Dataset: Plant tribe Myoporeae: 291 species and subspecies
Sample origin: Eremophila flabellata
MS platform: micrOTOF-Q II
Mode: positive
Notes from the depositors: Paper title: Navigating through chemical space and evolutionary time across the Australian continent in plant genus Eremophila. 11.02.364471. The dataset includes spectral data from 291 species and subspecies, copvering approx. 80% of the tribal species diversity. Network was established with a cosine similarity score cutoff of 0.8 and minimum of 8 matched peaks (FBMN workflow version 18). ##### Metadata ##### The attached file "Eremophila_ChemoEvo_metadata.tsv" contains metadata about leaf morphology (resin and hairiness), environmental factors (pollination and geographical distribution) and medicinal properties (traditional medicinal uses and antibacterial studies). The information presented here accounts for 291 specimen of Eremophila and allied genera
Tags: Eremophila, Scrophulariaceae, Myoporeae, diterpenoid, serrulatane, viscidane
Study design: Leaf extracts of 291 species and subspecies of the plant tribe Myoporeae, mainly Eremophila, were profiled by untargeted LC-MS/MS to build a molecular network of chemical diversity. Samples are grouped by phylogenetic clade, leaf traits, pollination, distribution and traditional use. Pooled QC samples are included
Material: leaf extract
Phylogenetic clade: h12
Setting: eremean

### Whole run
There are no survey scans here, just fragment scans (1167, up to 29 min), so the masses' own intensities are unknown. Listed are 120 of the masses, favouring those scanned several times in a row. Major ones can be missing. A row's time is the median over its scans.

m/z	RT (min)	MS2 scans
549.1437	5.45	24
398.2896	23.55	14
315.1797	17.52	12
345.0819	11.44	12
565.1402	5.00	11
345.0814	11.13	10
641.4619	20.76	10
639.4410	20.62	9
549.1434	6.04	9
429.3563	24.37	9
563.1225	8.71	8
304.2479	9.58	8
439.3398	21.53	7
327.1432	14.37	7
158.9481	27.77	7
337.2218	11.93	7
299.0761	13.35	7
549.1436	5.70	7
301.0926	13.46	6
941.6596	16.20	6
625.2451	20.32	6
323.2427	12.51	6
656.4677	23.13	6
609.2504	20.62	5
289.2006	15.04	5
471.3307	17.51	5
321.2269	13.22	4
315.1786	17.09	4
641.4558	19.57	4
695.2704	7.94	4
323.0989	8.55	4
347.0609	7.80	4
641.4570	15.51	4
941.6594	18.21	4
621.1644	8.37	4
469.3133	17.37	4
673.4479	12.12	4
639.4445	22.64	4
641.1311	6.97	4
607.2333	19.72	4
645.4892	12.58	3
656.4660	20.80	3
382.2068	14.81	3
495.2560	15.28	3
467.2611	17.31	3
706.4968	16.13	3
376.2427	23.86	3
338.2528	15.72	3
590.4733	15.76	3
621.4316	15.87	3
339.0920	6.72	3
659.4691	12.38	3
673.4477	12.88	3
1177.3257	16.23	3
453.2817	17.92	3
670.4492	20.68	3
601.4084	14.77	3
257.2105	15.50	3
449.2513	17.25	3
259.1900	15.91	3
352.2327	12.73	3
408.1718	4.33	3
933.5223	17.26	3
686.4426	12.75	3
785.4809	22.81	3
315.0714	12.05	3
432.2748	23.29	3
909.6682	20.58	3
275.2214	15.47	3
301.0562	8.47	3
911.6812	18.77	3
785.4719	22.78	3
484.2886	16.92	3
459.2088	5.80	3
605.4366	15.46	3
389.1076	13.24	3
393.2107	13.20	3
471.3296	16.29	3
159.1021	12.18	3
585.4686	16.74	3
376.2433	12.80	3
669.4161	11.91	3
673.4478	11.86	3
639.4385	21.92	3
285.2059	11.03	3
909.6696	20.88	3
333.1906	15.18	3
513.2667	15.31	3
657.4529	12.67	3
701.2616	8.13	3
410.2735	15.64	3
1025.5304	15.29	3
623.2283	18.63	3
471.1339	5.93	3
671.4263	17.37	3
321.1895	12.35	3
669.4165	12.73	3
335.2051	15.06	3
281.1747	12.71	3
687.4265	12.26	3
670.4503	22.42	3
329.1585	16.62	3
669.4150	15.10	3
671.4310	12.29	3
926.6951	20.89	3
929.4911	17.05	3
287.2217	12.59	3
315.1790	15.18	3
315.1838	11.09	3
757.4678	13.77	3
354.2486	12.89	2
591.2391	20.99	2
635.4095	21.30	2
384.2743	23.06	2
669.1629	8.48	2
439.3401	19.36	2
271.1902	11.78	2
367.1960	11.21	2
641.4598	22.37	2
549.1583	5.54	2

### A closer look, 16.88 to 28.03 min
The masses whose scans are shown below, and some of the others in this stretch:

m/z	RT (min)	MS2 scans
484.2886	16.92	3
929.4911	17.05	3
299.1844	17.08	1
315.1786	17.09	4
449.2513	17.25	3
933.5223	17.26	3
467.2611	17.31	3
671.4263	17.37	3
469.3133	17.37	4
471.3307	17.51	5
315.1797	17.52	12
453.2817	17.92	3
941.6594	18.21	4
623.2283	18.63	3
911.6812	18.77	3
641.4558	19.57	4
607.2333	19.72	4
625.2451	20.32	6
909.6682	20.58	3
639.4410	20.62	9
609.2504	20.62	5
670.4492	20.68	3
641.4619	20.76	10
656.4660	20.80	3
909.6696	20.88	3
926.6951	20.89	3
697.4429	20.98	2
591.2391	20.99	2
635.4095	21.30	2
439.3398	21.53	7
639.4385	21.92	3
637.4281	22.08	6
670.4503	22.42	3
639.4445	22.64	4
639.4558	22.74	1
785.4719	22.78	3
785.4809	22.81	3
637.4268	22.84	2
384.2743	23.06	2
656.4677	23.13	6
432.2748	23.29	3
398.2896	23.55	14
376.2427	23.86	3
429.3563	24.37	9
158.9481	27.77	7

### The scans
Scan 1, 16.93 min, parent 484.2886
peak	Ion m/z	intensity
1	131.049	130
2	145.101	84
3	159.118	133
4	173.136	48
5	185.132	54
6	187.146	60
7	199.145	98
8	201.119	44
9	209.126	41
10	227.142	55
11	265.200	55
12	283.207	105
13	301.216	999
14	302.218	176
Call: Tentative composition C25H42NO8+. Confidence 0.54.
Annotated peaks: 301.216 C20H29O2+; 265.200 C13H29O5+; 227.142 C16H19O+; 187.146 C14H19+; 185.132 C14H17+; 159.118 C12H15+; 131.049 C9H7O+

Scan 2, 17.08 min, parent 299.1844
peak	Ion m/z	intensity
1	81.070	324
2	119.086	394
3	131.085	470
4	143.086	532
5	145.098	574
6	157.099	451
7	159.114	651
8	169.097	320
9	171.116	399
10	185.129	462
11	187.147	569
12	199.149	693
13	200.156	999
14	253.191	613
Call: Tentative composition C16H27O5+. Confidence 0.58.
Annotated peaks: 199.149 C15H19+; 187.147 C14H19+; 171.116 C13H15+; 143.086 C11H11+; 131.085 C10H11+; 119.086 C9H11+; 81.070 C6H9+

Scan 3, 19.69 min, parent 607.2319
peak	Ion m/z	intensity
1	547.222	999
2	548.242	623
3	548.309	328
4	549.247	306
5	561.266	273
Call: Tentative composition C28H40NaO13+. This scan alone may not settle the call.

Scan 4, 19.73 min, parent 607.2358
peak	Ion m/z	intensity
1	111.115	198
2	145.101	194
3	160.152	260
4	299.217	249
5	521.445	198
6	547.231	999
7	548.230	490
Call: Tentative composition C28H40NaO13+. This scan alone may not settle the call.

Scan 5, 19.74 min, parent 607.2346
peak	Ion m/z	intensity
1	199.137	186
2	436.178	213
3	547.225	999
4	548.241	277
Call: Tentative composition C28H40NaO13+. This scan alone may not settle the call.

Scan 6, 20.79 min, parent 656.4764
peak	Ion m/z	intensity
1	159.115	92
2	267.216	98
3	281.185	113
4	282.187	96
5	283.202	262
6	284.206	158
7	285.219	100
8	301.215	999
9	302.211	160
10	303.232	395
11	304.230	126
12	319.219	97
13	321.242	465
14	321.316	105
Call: Tentative composition C36H66NO9+. Confidence 0.69.
Annotated peaks: 321.316 C22H41O+; 321.242 C20H33O3+; 304.230 C19H30NO2+; 303.232 C20H31O2+; 302.211 C19H28NO2+; 301.215 C20H29O2+; 285.219 C20H29O+; 283.202 C20H27O+; 282.187 C19H24NO+

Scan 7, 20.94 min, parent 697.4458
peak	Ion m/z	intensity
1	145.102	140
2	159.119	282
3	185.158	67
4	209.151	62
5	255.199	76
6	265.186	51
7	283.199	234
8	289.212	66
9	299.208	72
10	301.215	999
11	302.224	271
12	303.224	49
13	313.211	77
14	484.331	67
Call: Tentatively the lipid PA 35:5;O (C38H65O9P, [M+H]+). Confidence 0.53.
Annotated peaks: 301.215 C20H29O2+; 209.151 C13H21O2+

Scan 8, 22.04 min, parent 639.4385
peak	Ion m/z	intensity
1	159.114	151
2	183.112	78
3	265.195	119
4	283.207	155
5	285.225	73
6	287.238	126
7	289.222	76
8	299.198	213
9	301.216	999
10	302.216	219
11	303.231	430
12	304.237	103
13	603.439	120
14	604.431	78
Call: Tentative composition C36H61O9+. What was isolated is the M+2 isotope of that ion. Confidence 0.58.

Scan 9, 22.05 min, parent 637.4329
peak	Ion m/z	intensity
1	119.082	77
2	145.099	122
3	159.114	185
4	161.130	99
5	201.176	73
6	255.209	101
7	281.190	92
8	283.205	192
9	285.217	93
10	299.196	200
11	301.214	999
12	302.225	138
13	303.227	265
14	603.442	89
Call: Tentative composition C36H61O9+. This scan alone may not settle the call. Confidence 0.74.
Annotated peaks: 301.214 C20H29O2+; 283.205 C20H27O+; 281.190 C20H25O+; 255.209 C19H27+

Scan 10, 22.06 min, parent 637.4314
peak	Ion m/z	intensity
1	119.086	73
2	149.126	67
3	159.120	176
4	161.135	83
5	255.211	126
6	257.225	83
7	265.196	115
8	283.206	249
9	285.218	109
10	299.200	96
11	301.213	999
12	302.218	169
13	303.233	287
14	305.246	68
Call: Tentative composition C36H61O9+. Confidence 0.75.
Annotated peaks: 305.246 C20H33O2+; 303.233 C20H31O2+; 301.213 C20H29O2+; 299.200 C20H27O2+; 285.218 C20H29O+; 283.206 C20H27O+; 265.196 C20H25+; 257.225 C19H29+; 255.211 C19H27+; 119.086 C9H11+

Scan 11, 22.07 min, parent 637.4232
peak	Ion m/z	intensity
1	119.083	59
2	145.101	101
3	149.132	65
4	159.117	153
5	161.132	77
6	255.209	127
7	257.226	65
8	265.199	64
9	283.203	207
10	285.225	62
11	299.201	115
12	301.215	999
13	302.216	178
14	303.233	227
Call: Tentative composition C36H61O9+. This scan alone may not settle the call. Confidence 0.74.
Annotated peaks: 303.233 C20H31O2+; 301.215 C20H29O2+; 299.201 C20H27O2+; 283.203 C20H27O+; 265.199 C13H29O5+; 257.226 C19H29+; 255.209 C19H27+; 161.132 C12H17+; 159.117 C12H15+; 149.132 C11H17+

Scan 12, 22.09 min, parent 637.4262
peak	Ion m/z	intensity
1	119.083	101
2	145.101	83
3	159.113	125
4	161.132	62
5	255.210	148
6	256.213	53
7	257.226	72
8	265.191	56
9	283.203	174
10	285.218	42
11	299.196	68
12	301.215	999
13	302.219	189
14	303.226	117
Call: Tentative composition C36H61O9+. This scan alone may not settle the call. Confidence 0.74.
Annotated peaks: 301.215 C20H29O2+; 285.218 C20H29O+; 283.203 C20H27O+; 257.226 C19H29+; 255.210 C19H27+; 161.132 C12H17+

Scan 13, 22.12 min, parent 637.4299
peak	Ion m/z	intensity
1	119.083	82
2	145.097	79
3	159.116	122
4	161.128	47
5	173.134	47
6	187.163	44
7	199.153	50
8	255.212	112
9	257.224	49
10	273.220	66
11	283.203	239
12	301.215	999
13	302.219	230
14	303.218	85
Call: Tentative composition C36H61O9+. This scan alone may not settle the call. Confidence 0.74.
Annotated peaks: 301.215 C20H29O2+; 283.203 C20H27O+; 273.220 C19H29O+; 257.224 C19H29+; 255.212 C19H27+; 173.134 C13H17+; 159.116 C12H15+

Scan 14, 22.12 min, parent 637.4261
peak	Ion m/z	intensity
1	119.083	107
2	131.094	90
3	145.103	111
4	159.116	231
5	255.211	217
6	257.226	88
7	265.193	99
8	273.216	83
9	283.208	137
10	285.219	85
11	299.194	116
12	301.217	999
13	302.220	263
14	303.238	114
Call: Tentative composition C36H61O9+. This scan alone may not settle the call. Confidence 0.74.
Annotated peaks: 301.217 C20H29O2+; 285.219 C20H29O+; 283.208 C20H27O+; 265.193 C20H25+; 257.226 C19H29+; 255.211 C19H27+; 159.116 C12H15+

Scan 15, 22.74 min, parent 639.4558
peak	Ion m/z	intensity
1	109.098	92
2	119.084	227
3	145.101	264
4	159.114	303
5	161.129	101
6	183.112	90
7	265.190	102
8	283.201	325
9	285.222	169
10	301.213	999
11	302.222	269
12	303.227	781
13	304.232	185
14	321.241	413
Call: Tentative composition C40H63O6+. This scan alone may not settle the call. Confidence 0.90.
Annotated peaks: 321.241 C20H33O3+; 301.213 C20H29O2+; 285.222 C20H29O+; 119.084 C9H11+

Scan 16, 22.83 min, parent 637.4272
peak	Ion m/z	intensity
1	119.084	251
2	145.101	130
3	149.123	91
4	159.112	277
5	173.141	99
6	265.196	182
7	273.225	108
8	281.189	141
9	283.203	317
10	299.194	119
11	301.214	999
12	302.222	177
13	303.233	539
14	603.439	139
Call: Tentative composition C36H61O9+. Confidence 0.58.
Structure candidates for C36H60O9 [M+H]+, most likely first: 17-[16,17-Dihydroxycyclooctatinyl]-hexaketide ester, CCCC(=O)C(C)C1OC(O)(C(C)C(=O)OCC(CO)C2CCC3(C)CC4C(CO)CC(O)C4C(C)(O)CC=C23)C(C)CC1C: 44%; other: 56%
Annotated peaks: 303.233 C20H31O2+; 301.214 C20H29O2+; 283.203 C20H27O+; 281.189 C20H25O+; 265.196 C20H25+; 119.084 C9H11+

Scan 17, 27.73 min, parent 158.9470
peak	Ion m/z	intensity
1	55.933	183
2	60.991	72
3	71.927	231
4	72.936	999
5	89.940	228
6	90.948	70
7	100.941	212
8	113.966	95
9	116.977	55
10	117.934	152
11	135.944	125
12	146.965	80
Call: Likely inorganic or metal-containing ion. Confidence 0.80.

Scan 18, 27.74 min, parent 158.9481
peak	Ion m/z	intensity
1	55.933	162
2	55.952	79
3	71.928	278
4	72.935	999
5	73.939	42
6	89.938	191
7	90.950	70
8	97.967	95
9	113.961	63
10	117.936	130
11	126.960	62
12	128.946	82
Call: Likely inorganic or metal-containing ion. Confidence 0.80.

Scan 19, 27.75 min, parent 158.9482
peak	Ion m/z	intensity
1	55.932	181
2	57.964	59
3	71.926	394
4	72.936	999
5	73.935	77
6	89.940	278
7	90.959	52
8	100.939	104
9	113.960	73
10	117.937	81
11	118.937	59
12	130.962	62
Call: Likely inorganic or metal-containing ion. Confidence 0.80.

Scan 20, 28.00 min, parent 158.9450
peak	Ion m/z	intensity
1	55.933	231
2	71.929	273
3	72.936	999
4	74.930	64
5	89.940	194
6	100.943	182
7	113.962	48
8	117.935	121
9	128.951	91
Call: Likely inorganic or metal-containing ion. Confidence 0.80.

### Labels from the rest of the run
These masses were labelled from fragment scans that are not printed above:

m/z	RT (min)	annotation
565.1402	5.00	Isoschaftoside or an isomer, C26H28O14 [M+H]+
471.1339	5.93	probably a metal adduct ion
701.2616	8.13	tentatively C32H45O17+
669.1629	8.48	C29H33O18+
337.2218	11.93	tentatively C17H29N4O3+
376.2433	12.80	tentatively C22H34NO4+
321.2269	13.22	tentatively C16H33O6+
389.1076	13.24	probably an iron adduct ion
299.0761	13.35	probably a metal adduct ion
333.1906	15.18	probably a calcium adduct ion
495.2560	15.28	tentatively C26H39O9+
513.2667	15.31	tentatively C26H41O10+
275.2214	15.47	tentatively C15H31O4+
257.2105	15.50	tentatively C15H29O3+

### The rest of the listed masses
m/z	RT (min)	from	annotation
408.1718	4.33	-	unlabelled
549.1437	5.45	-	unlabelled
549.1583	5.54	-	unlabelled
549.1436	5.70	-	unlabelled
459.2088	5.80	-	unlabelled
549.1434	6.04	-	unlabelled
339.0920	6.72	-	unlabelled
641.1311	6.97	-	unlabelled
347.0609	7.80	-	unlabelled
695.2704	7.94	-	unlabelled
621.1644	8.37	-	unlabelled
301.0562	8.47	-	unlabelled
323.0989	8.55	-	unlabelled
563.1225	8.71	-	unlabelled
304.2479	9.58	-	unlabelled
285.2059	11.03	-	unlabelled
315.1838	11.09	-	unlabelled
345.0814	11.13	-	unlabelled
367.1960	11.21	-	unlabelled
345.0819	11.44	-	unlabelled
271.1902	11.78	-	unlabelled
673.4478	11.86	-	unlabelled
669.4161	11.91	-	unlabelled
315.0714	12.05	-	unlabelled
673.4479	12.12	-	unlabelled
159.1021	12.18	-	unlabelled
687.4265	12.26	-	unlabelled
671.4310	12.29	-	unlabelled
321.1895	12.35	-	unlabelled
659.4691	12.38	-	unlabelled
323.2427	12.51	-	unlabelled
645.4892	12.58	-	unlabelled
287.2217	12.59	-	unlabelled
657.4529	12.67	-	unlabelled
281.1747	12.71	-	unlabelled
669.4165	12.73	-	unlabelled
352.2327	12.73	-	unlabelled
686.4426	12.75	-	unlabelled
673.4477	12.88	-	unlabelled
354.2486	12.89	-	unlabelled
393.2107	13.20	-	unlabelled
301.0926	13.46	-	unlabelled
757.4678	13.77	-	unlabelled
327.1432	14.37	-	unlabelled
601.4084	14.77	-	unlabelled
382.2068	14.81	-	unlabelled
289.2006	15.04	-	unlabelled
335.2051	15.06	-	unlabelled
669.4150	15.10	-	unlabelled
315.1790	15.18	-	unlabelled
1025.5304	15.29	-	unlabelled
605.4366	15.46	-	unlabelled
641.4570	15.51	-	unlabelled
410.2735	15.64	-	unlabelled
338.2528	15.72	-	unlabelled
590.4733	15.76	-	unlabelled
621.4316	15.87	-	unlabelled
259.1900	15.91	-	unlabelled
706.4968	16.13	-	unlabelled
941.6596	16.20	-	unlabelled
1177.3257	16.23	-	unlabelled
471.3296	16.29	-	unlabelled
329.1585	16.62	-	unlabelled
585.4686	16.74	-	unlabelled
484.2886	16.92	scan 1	tentatively C25H42NO8+
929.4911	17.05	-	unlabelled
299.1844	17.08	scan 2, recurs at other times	tentatively C16H27O5+ (perhaps background, or a peak's tail)
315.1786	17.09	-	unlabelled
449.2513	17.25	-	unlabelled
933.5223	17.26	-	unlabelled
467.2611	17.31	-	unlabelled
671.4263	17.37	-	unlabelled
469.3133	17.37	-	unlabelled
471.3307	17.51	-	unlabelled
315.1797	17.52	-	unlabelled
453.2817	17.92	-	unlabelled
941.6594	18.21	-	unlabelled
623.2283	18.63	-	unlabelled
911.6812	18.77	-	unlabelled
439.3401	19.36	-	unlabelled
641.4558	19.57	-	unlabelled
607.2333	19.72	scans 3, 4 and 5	tentatively C28H40NaO13+
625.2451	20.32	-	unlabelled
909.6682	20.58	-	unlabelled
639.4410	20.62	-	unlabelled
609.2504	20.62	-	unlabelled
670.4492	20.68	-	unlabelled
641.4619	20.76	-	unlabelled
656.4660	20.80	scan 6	tentatively C36H66NO9+
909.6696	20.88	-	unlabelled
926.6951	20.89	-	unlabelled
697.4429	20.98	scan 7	tentatively PA 35:5;O, C38H65O9P [M+H]+
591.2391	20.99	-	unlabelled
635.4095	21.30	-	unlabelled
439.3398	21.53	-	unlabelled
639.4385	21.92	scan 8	perhaps an isotope peak of C36H61O9+
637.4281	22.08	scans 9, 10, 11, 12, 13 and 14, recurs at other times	tentatively C36H61O9+ (perhaps background, or a peak's tail)
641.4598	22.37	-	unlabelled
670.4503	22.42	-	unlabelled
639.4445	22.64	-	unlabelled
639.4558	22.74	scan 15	tentatively C40H63O6+
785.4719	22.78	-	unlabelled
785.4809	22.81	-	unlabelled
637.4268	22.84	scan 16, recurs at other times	tentatively C36H61O9+ (perhaps background, or a peak's tail)
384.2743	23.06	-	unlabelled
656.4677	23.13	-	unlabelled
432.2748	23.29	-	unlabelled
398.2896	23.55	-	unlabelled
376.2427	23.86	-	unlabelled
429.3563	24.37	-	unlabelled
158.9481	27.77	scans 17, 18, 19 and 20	probably an inorganic or metal-containing ion